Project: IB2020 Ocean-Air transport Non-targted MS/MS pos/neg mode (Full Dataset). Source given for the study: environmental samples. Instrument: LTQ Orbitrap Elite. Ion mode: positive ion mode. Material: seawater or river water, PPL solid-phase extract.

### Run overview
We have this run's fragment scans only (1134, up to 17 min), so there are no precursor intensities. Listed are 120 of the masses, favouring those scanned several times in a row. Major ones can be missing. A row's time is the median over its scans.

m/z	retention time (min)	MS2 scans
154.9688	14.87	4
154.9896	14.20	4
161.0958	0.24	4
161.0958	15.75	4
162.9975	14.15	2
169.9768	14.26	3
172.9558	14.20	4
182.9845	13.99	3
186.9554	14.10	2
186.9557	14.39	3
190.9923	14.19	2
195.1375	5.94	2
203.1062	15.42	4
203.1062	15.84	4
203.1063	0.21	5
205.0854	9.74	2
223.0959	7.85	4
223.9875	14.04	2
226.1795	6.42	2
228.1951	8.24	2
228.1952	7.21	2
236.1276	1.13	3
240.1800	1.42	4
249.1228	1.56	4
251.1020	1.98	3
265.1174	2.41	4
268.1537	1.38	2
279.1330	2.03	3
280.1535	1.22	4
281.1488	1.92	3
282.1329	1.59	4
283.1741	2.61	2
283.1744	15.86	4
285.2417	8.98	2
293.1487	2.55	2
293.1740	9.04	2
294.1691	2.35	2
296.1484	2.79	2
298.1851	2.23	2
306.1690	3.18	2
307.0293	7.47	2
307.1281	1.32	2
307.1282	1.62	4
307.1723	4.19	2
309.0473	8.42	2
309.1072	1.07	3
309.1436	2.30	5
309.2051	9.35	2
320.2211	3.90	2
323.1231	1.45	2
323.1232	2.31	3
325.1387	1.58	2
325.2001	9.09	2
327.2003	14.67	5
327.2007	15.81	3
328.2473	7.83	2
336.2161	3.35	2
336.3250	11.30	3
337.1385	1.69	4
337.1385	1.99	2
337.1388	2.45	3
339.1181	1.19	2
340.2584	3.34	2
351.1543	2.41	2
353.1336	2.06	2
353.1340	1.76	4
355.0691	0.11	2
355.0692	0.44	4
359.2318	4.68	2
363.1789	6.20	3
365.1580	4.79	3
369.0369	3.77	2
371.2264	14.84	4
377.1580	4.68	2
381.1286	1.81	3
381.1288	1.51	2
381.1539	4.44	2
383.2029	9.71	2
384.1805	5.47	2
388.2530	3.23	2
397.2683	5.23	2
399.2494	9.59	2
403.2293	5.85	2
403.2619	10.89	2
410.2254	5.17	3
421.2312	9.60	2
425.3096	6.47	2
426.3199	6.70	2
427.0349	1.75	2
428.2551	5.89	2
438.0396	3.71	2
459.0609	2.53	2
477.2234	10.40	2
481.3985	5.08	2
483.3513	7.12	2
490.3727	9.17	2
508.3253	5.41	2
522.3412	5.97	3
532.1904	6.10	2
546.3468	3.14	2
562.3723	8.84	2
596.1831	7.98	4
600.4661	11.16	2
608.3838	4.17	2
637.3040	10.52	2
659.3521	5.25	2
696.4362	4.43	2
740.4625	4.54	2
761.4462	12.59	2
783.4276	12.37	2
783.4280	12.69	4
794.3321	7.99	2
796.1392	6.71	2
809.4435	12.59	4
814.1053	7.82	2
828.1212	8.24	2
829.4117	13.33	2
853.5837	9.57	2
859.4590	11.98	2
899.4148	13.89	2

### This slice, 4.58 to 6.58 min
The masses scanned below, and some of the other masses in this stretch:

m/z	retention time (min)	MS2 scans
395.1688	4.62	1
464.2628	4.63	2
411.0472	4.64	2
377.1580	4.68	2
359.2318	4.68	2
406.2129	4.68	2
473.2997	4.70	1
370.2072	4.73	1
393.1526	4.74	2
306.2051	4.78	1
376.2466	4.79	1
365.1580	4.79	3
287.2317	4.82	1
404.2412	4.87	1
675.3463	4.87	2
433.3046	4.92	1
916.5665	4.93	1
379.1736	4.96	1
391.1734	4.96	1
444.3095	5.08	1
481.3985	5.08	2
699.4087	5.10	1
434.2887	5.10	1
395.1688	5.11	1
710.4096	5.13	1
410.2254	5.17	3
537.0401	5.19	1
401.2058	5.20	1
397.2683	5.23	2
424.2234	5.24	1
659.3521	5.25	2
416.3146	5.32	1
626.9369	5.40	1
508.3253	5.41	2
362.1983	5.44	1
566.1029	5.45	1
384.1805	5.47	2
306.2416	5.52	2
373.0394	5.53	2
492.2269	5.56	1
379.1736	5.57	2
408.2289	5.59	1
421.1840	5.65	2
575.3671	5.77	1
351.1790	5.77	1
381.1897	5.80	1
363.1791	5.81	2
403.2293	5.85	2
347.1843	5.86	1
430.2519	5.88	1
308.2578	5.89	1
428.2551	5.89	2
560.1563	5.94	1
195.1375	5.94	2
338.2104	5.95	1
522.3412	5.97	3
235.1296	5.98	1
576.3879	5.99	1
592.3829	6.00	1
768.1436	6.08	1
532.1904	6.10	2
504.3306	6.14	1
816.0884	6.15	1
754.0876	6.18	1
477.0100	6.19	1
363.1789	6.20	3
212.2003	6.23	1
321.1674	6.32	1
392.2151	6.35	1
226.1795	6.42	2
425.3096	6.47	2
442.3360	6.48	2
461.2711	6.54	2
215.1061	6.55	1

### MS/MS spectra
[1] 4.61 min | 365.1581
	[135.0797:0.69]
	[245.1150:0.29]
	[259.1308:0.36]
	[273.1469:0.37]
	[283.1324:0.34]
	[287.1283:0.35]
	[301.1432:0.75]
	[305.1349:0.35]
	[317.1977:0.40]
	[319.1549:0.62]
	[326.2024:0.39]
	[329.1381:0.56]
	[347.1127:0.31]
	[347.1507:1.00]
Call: Small ions: 135.0797 C9H11O+.

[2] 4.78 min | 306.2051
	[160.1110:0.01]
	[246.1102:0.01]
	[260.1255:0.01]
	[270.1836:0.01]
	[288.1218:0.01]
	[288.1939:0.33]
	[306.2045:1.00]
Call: C18H28NO3+; most likely C18H27NO3 as [M+H]+. No structure assigned.
Peak formulas, by exact mass:
- 288.1939 C18H26NO2+ (loss of H2O)
- 306.2045 C18H28NO3+ precursor
Structure candidates for C18H27NO3 [M+H]+, most likely first:
- Preubetain E, CN1C(CCCCCC(=O)O)CC(O)C1Cc1ccccc1 (0.10)
- CCCCCC(O)C=CCNC(Cc1ccccc1)C(=O)O (0.03)
- CC(CCC(=O)O)C1CCC2C3CCC(=O)NC3=CCC12C (0.03)
- not listed (0.84)

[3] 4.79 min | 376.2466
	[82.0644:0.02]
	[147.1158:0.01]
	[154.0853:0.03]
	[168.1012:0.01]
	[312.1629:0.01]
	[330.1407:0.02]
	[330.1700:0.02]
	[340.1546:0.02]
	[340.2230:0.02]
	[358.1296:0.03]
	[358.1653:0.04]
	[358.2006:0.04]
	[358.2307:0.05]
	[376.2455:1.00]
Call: Composition C22H34NO4+; not identified further. This scan alone may not settle the call.

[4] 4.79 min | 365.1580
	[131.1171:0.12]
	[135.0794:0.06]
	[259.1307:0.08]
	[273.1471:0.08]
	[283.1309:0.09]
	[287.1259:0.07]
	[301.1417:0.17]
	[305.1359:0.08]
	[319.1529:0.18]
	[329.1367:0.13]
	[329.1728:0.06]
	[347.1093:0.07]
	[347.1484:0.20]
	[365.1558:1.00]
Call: C19H25O7+; most likely C19H24O7 as [M+H]+. No structure assigned.
Peak formulas, by exact mass:
- 135.0794 C9H11O+
- 259.1307 C16H19O3+ (loss of C3H6O4)
- 273.1471 C17H21O3+ (loss of C2H4O4)
- 283.1309 C18H19O3+
- 287.1259 C17H19O4+ (loss of C2H6O3)
- 301.1417 C18H21O4+ (loss of CH2O2 + H2O)
- 305.1359 C17H21O5+ (loss of C2H4O2)
- 319.1529 C18H23O5+ (loss of CH2O2)
- 329.1367 C19H21O5+ (loss of 2 H2O)
- 365.1558 C19H25O7+ precursor

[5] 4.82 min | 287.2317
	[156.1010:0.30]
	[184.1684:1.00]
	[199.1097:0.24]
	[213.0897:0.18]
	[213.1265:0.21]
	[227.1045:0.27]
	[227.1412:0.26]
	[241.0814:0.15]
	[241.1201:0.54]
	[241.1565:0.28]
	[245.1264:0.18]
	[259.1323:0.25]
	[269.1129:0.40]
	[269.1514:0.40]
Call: Tentative composition C15H31N2O3+. This scan alone may not settle the call.

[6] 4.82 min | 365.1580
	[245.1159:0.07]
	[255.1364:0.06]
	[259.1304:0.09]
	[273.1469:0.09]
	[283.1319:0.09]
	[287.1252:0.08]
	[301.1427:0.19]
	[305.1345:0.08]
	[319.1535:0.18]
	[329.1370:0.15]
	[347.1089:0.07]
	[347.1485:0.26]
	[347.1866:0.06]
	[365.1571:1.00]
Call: C19H25O7+; most likely C19H24O7 as [M+H]+. No structure assigned.
Peak formulas, by exact mass:
- 245.1159 C15H17O3+ (loss of C4H8O4)
- 255.1364 C17H19O2+ (loss of C2H6O5)
- 259.1304 C16H19O3+ (loss of C3H6O4)
- 273.1469 C17H21O3+ (loss of C2H4O4)
- 283.1319 C18H19O3+
- 287.1252 C17H19O4+ (loss of C2H6O3)
- 329.1370 C19H21O5+ (loss of 2 H2O)
- 365.1571 C19H25O7+ precursor

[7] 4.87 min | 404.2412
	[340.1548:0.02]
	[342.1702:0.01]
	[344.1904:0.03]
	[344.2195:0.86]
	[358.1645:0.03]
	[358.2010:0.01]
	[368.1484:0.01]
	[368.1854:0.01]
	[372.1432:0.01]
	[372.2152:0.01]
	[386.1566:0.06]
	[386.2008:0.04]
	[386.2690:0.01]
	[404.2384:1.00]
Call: Composition C23H34NO5+; not identified further. This scan alone may not settle the call.
Peak formulas, by exact mass:
- 344.2195 C21H30NO3+ (loss of C2H4O2)
- 404.2384 C23H34NO5+ precursor

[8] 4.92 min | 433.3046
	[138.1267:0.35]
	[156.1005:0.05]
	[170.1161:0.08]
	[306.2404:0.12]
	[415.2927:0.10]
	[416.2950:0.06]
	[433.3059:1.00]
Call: Tentative composition C25H41N2O4+. This scan alone may not settle the call.
Peak formulas, by exact mass:
- 138.1267 C9H16N+
- 156.1005 C8H14NO2+
- 170.1161 C9H16NO2+
- 306.2404 C19H32NO2+ (loss of C6H9NO2)
- 415.2927 C25H39N2O3+ (loss of H2O)
- 433.3059 C25H41N2O4+ precursor

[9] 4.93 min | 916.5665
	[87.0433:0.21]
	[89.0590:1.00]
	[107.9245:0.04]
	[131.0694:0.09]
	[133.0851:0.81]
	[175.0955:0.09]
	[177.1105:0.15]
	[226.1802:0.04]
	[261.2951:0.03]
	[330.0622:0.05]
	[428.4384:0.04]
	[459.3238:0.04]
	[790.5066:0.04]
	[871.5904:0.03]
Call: Likely OCCOCCOCCOCCOCCOCCOCCOCCOCCOCCOCCOCCOCCOCCOCCOCCOCCOCCOCCOCCO (C40H82O21, [M+NH4]+). Class: Organooxygen compounds.
Peak formulas, by exact mass:
- 87.0433 C4H7O2+
- 89.0590 C4H9O2+ from *CCOCCO
- 131.0694 C6H11O3+
- 133.0851 C6H13O3+ from *CCOCCOCCO
- 175.0955 C8H15O4+
- 177.1105 C8H17O4+ from *CCOCCOCCOCCO
Structure candidates for C40H82O21 [M+NH4]+, most likely first:
- OCCOCCOCCOCCOCCOCCOCCOCCOCCOCCOCCOCCOCCOCCOCCOCCOCCOCCOCCOCCO (0.76)
- not listed (0.24)

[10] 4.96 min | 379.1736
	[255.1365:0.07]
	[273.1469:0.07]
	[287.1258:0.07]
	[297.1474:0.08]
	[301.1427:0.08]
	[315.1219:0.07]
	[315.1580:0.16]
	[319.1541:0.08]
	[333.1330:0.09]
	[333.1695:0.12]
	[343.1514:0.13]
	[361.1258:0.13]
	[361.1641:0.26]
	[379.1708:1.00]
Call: C20H27O7+; most likely C20H26O7 as [M+H]+. No structure assigned.
Peak formulas, by exact mass:
- 255.1365 C17H19O2+ (loss of C3H8O5)
- 273.1469 C17H21O3+ (loss of C3H6O4)
- 287.1258 C17H19O4+ (loss of C3H8O3)
- 297.1474 C19H21O3+
- 315.1580 C19H23O4+ (loss of CH2O2 + H2O)
- 343.1514 C20H23O5+ (loss of 2 H2O)
- 379.1708 C20H27O7+ precursor

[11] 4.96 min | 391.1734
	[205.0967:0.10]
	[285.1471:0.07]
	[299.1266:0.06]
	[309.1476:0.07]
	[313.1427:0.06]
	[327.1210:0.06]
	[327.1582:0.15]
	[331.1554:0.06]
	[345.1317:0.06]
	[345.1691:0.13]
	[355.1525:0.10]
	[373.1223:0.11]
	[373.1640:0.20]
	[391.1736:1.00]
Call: C21H27O7+; most likely C21H26O7 as [M+H]+. No structure assigned.
Peak formulas, by exact mass:
- 285.1471 C18H21O3+ (loss of C3H6O4)
- 299.1266 C18H19O4+ (loss of C3H8O3)
- 309.1476 C20H21O3+
- 327.1210 C19H19O5+
- 327.1582 C20H23O4+ (loss of CH2O2 + H2O)
- 345.1317 C19H21O6+ (loss of C2H6O)
- 355.1525 C21H23O5+ (loss of 2 H2O)
- 391.1736 C21H27O7+ precursor

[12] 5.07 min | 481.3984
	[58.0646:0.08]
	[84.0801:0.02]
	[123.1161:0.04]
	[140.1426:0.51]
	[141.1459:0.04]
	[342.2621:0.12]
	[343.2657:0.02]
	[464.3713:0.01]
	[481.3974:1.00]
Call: C28H53N2O4+; most likely C28H52N2O4 as [M+H]+. No structure assigned.
Peak formulas, by exact mass:
- 58.0646 C3H8N+
- 123.1161 C9H15+
- 140.1426 C9H18N+
- 342.2621 C19H36NO4+ (loss of C9H17N)
- 481.3974 C28H53N2O4+ precursor

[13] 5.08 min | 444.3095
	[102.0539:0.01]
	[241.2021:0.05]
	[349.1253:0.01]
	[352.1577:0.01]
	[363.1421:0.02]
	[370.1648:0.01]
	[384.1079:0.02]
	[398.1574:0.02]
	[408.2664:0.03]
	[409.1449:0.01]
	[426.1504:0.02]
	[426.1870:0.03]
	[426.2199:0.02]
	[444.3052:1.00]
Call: Small ions: 102.0539 C4H8NO2+.

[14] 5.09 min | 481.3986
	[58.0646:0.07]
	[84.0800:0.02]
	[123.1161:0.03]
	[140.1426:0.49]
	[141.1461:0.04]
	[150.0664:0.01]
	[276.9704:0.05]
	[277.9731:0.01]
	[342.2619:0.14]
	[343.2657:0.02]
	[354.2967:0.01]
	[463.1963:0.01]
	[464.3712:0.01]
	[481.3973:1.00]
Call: C28H53N2O4+; most likely C28H52N2O4 as [M+H]+. No structure assigned.
Peak formulas, by exact mass:
- 58.0646 C3H8N+
- 123.1161 C9H15+
- 140.1426 C9H18N+
- 342.2619 C19H36NO4+ (loss of C9H17N)
- 481.3973 C28H53N2O4+ precursor

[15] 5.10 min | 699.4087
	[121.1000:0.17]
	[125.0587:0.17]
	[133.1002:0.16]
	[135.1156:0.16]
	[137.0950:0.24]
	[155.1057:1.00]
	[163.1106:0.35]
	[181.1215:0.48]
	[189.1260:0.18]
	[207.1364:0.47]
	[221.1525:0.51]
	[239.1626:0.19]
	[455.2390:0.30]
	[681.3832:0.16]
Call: Tentative composition C40H59O10+.
Peak formulas, by exact mass:
- 121.1000 C9H13+
- 125.0587 C7H9O2+
- 133.1002 C10H13+
- 135.1156 C10H15+
- 137.0950 C9H13O+
- 155.1057 C9H15O2+
- 163.1106 C11H15O+
- 181.1215 C11H17O2+
- 189.1260 C13H17O+
- 207.1364 C13H19O2+
- 221.1525 C14H21O2+
- 239.1626 C14H23O3+
- 455.2390 C27H35O6+

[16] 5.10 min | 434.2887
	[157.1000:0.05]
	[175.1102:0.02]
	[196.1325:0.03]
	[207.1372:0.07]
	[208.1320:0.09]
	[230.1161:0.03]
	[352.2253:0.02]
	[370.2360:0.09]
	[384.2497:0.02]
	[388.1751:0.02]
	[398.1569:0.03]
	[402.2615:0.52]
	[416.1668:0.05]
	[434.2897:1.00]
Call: C25H40NO5+; most likely C25H39NO5 as [M+H]+. No structure assigned.
Peak formulas, by exact mass:
- 157.1000 C12H13+
- 175.1102 C12H15O+
- 196.1325 C11H18NO2+
- 207.1372 C13H19O2+
- 208.1320 C12H18NO2+
- 230.1161 C14H16NO2+
- 370.2360 C23H32NO3+
- 402.2615 C24H36NO4+ (loss of CH4O)
- 434.2897 C25H40NO5+ precursor

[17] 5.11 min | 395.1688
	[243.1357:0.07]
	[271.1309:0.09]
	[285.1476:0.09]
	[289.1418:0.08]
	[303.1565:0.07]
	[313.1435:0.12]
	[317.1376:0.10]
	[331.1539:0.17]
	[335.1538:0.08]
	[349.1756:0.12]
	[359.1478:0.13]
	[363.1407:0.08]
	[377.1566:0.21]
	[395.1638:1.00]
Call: Losses from the precursor: H2O to 377.1566, CH4O to 363.1407.

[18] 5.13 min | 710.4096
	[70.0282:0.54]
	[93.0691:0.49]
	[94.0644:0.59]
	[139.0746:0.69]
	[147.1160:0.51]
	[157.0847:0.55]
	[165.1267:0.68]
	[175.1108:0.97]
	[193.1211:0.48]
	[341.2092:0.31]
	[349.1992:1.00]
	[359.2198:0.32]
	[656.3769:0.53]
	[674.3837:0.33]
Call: Tentative composition C37H60NO12+.
Peak formulas, by exact mass:
- 70.0282 C3H4NO+
- 93.0691 C7H9+
- 94.0644 C6H8N+
- 139.0746 C8H11O2+
- 147.1160 C11H15+
- 157.0847 C8H13O3+
- 165.1267 C11H17O+
- 175.1108 C12H15O+
- 193.1211 C12H17O2+
- 341.2092 C22H29O3+
- 349.1992 C20H29O5+
- 359.2198 C22H31O4+
- 656.3769 C37H54NO9+ (loss of 3 H2O)
- 674.3837 C37H56NO10+ (loss of 2 H2O)

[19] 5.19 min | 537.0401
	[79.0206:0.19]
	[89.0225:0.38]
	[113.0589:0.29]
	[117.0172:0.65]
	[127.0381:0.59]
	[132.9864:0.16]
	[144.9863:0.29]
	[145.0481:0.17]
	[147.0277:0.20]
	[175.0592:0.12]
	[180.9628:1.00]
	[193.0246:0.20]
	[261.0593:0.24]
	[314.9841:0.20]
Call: Small ions: 147.0277 C5H7O5+, 127.0381 C6H7O3+, 113.0589 C6H9O2+, 89.0225 C3H5O3+.

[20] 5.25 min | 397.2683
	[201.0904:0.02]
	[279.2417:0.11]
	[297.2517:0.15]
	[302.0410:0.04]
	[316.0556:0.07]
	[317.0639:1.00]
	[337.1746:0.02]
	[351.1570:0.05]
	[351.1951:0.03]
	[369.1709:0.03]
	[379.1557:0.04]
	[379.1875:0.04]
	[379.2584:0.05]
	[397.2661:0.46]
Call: Tentative composition C21H37N2O5+. This scan alone may not settle the call.

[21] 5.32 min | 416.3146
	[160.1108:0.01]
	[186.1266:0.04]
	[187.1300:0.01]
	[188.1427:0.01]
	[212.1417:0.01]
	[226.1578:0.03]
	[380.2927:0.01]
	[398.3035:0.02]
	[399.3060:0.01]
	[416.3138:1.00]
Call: Composition C26H42NO3+; not identified further.
Peak formulas, by exact mass:
- 160.1108 C11H14N+
- 186.1266 C13H16N+
- 188.1427 C13H18N+
- 212.1417 C15H18N+
- 226.1578 C16H20N+ (loss of C10H22O3)
- 380.2927 C26H38NO+ (loss of 2 H2O)
- 398.3035 C26H40NO2+ (loss of H2O)
- 416.3138 C26H42NO3+ precursor

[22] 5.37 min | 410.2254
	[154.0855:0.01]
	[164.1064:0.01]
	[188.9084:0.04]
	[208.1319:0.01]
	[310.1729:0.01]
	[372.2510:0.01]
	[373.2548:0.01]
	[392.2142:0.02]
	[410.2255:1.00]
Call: Losses from the precursor: H2O to 392.2142. Small ions: 164.1064 C10H14NO+, 154.0855 C8H12NO2+.

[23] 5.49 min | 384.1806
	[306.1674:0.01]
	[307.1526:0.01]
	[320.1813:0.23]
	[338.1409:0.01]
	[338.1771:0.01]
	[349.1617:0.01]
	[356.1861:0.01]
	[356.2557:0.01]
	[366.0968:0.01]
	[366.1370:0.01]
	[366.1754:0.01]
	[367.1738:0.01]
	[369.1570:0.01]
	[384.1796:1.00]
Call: Tentative composition C17H31NNaO5S+. Another ion of the same compound would help confirm this.
Peak formulas, by exact mass:
- 320.1813 C16H27NNaO4+ (loss of CH4OS)
- 384.1796 C17H31NNaO5S+ precursor

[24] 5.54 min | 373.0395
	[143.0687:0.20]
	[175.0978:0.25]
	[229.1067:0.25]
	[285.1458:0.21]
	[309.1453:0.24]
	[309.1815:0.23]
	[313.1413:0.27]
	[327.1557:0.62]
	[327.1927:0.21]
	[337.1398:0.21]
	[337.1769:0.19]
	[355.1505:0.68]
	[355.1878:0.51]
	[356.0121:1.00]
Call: Losses from the precursor: NH3 to 356.0121.

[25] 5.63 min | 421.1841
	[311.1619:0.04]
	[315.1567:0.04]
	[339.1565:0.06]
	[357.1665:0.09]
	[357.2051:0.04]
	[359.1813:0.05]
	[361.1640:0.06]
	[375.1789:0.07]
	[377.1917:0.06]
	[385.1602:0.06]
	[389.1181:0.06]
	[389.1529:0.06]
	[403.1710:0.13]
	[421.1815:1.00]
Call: C22H29O8+; most likely C22H28O8 as [M+H]+. No structure assigned.
Peak formulas, by exact mass:
- 311.1619 C20H23O3+ (loss of C2H6O5)
- 315.1567 C19H23O4+ (loss of C3H6O4)
- 339.1565 C21H23O4+
- 357.1665 C21H25O5+ (loss of CH2O2 + H2O)
- 375.1789 C21H27O6+ (loss of CH2O2)
- 403.1710 C22H27O7+ (loss of H2O)
- 421.1815 C22H29O8+ precursor

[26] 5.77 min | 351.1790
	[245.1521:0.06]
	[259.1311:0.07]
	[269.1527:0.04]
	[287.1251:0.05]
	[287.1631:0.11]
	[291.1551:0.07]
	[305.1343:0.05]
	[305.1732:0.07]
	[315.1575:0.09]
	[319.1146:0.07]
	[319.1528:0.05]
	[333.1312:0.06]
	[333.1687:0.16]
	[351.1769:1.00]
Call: Composition C19H27O6+; not identified further.
Peak formulas, by exact mass:
- 245.1521 C16H21O2+ (loss of C3H6O4)
- 259.1311 C16H19O3+ (loss of C3H8O3)
- 269.1527 C18H21O2+
- 287.1251 C17H19O4+
- 287.1631 C18H23O3+ (loss of CH2O2 + H2O)
- 305.1732 C18H25O4+ (loss of CH2O2)
- 315.1575 C19H23O4+ (loss of 2 H2O)
- 319.1528 C18H23O5+ (loss of CH4O)
- 333.1687 C19H25O5+ (loss of H2O)
- 351.1769 C19H27O6+ precursor

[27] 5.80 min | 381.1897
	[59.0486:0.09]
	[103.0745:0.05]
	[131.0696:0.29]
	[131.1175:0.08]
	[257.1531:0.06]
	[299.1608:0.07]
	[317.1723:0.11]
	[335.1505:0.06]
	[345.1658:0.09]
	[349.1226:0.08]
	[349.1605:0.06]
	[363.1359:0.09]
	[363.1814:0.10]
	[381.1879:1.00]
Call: C20H29O7+; most likely C20H28O7 as [M+H]+. No structure assigned.
Peak formulas, by exact mass:
- 59.0486 C3H7O+
- 103.0745 C5H11O2+
- 131.0696 C6H11O3+
- 317.1723 C19H25O4+ (loss of CH2O2 + H2O)
- 381.1879 C20H29O7+ precursor
Structure candidates for C20H28O7 [M+H]+, most likely first:
- Chaparrin, CC1=CC(O)C(O)C2(C)C1CC1OC(=O)CC3C(C)C(O)C4(O)OCC13C42 (0.38)
- not listed (0.62)

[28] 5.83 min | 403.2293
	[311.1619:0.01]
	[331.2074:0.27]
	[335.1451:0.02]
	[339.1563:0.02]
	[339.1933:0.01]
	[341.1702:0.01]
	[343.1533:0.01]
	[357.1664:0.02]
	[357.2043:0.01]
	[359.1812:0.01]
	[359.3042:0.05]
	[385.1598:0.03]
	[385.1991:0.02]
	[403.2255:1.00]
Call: Composition C18H36NaO8+; not identified further. This scan alone may not settle the call.
Peak formulas, by exact mass:
- 331.2074 C15H32NaO6+ (loss of C3H4O2)
- 403.2255 C18H36NaO8+ precursor

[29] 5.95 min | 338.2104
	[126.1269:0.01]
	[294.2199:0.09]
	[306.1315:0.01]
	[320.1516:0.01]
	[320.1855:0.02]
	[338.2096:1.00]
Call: C22H28NO2+; most likely C22H27NO2 as [M+H]+. No structure assigned.
Peak formulas, by exact mass:
- 126.1269 C8H16N+
- 294.2199 C21H28N+ (loss of CO2)
- 338.2096 C22H28NO2+ precursor

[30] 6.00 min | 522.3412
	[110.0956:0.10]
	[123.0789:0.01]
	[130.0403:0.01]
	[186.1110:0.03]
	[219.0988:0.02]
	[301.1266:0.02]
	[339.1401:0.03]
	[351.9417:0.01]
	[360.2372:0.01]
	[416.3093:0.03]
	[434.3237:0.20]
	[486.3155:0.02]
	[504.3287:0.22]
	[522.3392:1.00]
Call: Tentative composition C29H48NO7+. Another ion of the same compound would help confirm this.
Peak formulas, by exact mass:
- 110.0956 C7H12N+
- 123.0789 C8H11O+
- 186.1110 C9H16NO3+
- 301.1266 C14H21O7+
- 434.3237 C26H44NO4+ (loss of C3H4O3)
- 504.3287 C29H46NO6+ (loss of H2O)
- 522.3392 C29H48NO7+ precursor

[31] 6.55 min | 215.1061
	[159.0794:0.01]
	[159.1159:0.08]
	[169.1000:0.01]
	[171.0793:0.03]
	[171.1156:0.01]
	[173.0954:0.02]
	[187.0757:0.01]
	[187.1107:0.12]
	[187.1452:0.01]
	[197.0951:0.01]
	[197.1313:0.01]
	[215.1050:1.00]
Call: Composition C14H15O2+; not identified further.
Peak formulas, by exact mass:
- 159.0794 C11H11O+ (loss of C3H4O)
- 159.1159 C12H15+ (loss of C2O2)
- 169.1000 C13H13+ (loss of CH2O2)
- 171.0793 C12H11O+ (loss of C2H4O)
- 171.1156 C13H15+ (loss of CO2)
- 173.0954 C12H13O+ (loss of C2H2O)
- 187.1107 C13H15O+ (loss of CO)
- 197.0951 C14H13O+ (loss of H2O)
- 215.1050 C14H15O2+ precursor

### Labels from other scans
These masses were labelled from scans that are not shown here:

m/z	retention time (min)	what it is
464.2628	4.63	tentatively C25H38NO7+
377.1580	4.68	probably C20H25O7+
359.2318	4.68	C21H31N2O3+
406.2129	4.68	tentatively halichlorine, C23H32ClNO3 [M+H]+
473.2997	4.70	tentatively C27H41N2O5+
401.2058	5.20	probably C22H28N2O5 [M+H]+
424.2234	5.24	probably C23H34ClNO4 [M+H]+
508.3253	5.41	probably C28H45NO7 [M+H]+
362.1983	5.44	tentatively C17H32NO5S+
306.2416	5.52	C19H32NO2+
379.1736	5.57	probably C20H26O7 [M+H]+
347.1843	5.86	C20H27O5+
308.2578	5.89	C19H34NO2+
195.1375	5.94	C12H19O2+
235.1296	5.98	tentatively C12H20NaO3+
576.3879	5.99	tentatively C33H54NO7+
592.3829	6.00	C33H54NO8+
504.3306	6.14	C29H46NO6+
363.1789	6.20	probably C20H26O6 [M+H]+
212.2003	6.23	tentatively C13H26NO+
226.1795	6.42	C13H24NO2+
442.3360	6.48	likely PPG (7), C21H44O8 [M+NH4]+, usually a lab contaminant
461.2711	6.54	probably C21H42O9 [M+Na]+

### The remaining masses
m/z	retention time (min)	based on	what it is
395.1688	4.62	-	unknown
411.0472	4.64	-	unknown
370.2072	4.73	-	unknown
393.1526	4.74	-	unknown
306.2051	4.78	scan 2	probably C18H27NO3 [M+H]+
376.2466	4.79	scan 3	probably C22H34NO4+
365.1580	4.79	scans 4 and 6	probably C19H24O7 [M+H]+
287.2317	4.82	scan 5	tentatively C15H31N2O3+
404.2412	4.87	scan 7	probably C23H34NO5+
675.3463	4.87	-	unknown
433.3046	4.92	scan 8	tentatively C25H41N2O4+
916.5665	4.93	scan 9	likely OCCOCCOCCOCCOCCOCCOCCOCCOCCOCCOCCOCCOCCOCCOCCOCCOCCOCCOCCOCCO, C40H82O21 [M+NH4]+, usually a lab contaminant
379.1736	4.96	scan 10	probably C20H26O7 [M+H]+
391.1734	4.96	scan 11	probably C21H26O7 [M+H]+
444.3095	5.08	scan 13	unknown
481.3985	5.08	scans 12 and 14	probably C28H52N2O4 [M+H]+
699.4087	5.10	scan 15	tentatively C40H59O10+
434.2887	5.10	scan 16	probably C25H39NO5 [M+H]+
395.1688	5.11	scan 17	unknown
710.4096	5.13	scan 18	tentatively C37H60NO12+
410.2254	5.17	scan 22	unknown
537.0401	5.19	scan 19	unknown
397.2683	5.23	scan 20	tentatively C21H37N2O5+
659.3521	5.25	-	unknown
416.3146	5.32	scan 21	C26H42NO3+
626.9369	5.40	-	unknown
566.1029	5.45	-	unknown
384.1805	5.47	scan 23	tentatively C17H31NNaO5S+
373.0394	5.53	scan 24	unknown
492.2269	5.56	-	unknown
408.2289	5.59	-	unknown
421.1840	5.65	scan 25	probably C22H28O8 [M+H]+
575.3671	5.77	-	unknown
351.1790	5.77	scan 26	C19H27O6+
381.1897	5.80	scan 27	probably C20H28O7 [M+H]+
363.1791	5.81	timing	probably [M+H-H2O]+ of the molecule that gives 381.1897 (C20H28O7)
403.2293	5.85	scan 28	probably C18H36NaO8+
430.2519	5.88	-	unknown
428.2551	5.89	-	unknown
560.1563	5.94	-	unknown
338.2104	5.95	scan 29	probably C22H27NO2 [M+H]+
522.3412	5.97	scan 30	tentatively C29H48NO7+
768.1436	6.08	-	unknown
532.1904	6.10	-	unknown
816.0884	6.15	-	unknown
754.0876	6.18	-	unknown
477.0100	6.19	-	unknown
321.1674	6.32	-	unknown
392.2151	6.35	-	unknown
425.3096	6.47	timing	probably [M+H]+ of the molecule that gives 442.3360 (likely PPG (7)), usually a lab contaminant
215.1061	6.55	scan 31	C14H15O2+

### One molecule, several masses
- At 5.80 min, 2 masses probably come from one molecule, C20H28O7: 381.1897 [M+H]+ and 363.1791 [M+H-H2O]+.
- At 6.48 min, 2 masses probably come from one molecule, likely PPG (7) (C21H44O8), usually a lab contaminant: 442.3360 [M+NH4]+ and 425.3096 [M+H]+.